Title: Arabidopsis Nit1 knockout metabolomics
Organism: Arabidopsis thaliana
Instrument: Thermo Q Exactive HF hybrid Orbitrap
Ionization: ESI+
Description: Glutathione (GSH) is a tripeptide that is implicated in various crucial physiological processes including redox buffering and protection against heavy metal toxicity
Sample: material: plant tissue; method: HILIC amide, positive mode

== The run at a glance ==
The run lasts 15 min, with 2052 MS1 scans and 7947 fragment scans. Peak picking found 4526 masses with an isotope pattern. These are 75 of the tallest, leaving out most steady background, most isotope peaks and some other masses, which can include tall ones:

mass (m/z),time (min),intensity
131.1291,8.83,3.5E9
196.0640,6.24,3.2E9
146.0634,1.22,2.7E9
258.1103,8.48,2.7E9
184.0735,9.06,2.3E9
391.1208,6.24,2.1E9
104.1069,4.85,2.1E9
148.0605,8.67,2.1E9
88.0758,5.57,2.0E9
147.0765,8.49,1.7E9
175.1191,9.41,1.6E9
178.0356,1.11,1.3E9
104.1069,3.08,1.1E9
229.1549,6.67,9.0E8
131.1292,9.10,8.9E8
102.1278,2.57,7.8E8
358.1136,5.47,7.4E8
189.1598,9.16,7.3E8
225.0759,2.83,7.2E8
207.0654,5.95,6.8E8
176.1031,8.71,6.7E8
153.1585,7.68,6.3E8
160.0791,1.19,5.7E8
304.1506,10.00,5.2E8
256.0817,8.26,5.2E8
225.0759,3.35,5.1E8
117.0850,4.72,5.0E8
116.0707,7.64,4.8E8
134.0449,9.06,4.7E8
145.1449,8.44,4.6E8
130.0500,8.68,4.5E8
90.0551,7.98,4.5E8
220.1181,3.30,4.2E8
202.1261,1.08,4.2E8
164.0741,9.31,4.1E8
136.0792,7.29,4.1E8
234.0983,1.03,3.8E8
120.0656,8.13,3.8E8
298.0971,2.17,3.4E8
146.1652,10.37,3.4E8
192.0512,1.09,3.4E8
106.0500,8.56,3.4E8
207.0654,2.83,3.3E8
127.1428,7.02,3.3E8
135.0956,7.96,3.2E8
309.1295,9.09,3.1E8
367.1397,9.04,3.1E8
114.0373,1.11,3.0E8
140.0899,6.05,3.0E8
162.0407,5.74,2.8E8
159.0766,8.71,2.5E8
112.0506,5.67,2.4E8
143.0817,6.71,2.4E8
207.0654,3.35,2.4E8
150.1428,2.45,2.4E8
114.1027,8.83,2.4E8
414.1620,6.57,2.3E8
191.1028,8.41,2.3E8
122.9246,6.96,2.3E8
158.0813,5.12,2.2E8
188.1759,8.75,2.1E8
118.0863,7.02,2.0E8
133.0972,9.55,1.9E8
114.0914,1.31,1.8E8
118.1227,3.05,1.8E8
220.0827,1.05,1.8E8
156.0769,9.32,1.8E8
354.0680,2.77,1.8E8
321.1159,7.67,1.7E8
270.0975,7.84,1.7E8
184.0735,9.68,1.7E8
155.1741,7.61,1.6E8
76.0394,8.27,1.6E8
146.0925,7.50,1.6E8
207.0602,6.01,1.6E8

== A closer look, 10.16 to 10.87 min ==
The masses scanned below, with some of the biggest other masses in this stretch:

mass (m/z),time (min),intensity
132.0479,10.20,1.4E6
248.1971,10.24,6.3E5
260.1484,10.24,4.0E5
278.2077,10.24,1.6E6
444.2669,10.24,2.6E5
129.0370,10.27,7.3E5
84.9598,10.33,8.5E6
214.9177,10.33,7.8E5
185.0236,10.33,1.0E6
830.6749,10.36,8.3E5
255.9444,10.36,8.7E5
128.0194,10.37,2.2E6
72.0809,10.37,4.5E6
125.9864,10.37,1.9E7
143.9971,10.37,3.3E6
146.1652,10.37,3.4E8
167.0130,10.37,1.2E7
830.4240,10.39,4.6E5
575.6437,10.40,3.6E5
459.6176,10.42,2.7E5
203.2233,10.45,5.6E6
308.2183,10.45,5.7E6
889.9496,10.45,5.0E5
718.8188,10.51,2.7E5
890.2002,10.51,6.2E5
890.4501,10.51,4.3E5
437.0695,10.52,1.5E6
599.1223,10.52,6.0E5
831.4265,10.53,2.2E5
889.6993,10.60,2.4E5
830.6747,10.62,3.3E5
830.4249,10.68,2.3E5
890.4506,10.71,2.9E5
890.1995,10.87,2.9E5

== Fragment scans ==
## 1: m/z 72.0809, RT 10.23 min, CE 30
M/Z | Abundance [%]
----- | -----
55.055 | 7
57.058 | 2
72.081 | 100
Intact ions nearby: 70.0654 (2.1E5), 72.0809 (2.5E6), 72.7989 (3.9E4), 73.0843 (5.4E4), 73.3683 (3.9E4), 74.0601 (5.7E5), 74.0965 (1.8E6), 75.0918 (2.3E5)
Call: Ion formula C4H10N+; adduct and structure open. Possibly formed in the source. Estimated probability 1.00.
Peak assignments:
55.055 C4H7+ (loss of NH3)
72.081 C4H10N+ (precursor)

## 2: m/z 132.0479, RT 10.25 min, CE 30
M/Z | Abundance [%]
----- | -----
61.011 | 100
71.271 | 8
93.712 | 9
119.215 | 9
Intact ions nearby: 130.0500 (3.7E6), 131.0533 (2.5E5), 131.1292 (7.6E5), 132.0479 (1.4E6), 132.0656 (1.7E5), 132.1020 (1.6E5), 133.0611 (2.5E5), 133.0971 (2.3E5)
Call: Ion formula C5H10NOS+; adduct and structure open. This scan alone may not settle the call. Estimated probability 0.98.
Peak assignments:
61.011 C2H5S+ (loss of C3H5NO)

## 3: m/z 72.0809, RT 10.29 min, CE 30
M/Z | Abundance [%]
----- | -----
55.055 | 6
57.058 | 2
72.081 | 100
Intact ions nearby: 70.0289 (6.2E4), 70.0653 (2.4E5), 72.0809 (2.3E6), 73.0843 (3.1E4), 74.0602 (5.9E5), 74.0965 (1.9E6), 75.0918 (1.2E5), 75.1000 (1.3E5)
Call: Ion formula C4H10N+; adduct and structure open. Possibly formed in the source. Estimated probability 1.00.
Peak assignments:
55.055 C4H7+ (loss of NH3)
72.081 C4H10N+ (precursor)

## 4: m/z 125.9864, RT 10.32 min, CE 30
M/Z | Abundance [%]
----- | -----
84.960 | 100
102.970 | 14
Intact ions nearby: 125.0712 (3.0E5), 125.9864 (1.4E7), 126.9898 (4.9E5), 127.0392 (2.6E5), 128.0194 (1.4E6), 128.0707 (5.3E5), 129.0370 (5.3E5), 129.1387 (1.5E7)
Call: Probably not a sample metabolite as such: calcium adduct ion, CaC3H4NO2+. Estimated probability 0.65.

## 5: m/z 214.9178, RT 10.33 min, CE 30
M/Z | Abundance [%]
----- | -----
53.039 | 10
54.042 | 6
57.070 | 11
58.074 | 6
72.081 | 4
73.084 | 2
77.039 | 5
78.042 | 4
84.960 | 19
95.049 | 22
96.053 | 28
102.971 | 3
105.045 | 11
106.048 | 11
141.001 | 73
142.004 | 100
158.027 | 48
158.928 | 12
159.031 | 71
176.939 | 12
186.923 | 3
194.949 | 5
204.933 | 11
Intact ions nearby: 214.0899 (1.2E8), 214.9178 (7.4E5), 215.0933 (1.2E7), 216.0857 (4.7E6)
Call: Reads as inorganic or metal-containing ion. This scan alone may not settle the call. Estimated probability 0.78. The spectrum may be mixed.

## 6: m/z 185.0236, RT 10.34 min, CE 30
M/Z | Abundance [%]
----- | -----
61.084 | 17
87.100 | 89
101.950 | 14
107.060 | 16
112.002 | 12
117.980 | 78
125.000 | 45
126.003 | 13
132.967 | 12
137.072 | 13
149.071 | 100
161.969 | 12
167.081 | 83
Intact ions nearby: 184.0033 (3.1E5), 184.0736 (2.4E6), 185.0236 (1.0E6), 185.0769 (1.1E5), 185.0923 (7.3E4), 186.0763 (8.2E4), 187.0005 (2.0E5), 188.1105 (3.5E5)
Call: Reads as inorganic or metal-containing ion. This scan alone may not settle the call. Estimated probability 0.78.

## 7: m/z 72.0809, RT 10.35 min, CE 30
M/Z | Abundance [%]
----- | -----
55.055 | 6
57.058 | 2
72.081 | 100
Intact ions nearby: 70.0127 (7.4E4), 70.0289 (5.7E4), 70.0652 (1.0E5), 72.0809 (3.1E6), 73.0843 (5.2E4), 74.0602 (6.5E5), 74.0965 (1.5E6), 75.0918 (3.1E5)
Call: Ion formula C4H10N+; adduct and structure open. Possibly formed in the source. Estimated probability 1.00.
Peak assignments:
55.055 C4H7+ (loss of NH3)
72.081 C4H10N+ (precursor)

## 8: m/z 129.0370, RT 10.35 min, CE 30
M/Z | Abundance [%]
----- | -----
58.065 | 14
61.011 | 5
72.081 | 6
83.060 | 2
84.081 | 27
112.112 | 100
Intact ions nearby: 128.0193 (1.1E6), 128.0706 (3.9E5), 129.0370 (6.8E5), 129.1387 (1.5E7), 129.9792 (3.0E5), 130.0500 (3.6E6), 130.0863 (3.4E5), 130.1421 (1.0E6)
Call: No formula scored well. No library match. The spectrum may be mixed.

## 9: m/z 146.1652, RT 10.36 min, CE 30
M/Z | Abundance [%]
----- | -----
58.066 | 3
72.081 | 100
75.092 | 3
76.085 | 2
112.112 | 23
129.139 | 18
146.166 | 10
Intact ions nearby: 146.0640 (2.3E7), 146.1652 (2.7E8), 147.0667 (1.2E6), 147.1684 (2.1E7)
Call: [M+H]+, C7H19N3, NCCCCNCCCN, spermidine [level 2].
Peak assignments:
58.066 C3H8N+ (loss of C4H12N2)
72.081 C4H10N+ (piece *CCCCN)
75.092 C3H11N2+ (loss of C4H9N)
129.139 C7H17N2+ (loss of NH3)
146.166 C7H20N3+ (precursor)

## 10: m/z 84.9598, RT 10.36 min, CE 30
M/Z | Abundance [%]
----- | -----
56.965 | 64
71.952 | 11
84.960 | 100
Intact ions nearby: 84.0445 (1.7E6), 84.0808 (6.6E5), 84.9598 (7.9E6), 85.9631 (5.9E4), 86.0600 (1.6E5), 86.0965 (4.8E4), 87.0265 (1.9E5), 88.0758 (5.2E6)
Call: Reads as inorganic or metal-containing ion. Estimated probability 0.80.

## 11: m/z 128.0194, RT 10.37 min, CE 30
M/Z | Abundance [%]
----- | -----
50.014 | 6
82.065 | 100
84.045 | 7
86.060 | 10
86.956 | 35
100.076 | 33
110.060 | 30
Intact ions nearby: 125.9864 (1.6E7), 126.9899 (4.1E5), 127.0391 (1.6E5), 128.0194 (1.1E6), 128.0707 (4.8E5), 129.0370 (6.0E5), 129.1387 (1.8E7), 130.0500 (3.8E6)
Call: Reads as inorganic or metal-containing ion. This scan alone may not settle the call. Estimated probability 0.78.

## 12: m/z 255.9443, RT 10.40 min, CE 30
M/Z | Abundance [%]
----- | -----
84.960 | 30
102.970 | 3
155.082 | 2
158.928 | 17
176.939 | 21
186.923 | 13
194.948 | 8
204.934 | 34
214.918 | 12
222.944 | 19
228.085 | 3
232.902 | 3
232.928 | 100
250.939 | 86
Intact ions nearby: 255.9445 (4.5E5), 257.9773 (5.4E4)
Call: Reads as inorganic or metal-containing ion. Estimated probability 0.80.

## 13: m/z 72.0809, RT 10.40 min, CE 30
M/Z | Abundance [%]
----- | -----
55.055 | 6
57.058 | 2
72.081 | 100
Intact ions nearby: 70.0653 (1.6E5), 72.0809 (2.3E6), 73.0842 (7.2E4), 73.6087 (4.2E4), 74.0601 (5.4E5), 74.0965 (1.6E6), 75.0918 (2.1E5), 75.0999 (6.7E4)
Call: Ion formula C4H10N+; adduct and structure open. Possibly formed in the source. Estimated probability 1.00.
Peak assignments:
55.055 C4H7+ (loss of NH3)
72.081 C4H10N+ (precursor)

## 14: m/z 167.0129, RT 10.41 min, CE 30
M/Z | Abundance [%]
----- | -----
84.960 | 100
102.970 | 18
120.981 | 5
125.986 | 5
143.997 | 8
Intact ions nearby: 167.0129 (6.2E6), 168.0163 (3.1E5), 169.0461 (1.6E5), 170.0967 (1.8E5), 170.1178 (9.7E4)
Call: Reads as inorganic or metal-containing ion. Estimated probability 0.80.

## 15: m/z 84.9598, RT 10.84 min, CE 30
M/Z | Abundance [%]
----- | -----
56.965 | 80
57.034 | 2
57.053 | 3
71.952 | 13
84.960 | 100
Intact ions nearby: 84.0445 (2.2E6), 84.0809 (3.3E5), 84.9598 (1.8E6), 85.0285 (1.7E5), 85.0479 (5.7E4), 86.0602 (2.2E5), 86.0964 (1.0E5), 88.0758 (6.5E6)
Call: Reads as inorganic or metal-containing ion. Estimated probability 0.80.

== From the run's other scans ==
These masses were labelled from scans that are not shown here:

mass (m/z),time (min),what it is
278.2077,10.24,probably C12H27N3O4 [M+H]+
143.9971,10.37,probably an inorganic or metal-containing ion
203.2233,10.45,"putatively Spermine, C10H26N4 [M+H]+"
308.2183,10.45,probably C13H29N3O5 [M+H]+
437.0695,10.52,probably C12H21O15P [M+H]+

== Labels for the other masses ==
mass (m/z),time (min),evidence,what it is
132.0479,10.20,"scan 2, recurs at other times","probably C5H10NOS+ (perhaps background, or a peak's tail)"
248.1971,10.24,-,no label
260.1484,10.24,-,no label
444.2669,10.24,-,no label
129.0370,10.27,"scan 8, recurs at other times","no label (perhaps background, or a peak's tail)"
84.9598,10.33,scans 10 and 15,probably an inorganic or metal-containing ion
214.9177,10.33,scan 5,probably an inorganic or metal-containing ion
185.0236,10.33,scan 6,probably an inorganic or metal-containing ion
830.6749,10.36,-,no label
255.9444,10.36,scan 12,probably an inorganic or metal-containing ion
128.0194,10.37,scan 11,probably an inorganic or metal-containing ion
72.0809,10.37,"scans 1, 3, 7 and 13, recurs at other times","C4H10N+ (perhaps background, or a peak's tail)"
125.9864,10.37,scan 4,probably a calcium adduct ion
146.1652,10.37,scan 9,"putatively spermidine, C7H19N3 [M+H]+"
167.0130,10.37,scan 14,probably an inorganic or metal-containing ion
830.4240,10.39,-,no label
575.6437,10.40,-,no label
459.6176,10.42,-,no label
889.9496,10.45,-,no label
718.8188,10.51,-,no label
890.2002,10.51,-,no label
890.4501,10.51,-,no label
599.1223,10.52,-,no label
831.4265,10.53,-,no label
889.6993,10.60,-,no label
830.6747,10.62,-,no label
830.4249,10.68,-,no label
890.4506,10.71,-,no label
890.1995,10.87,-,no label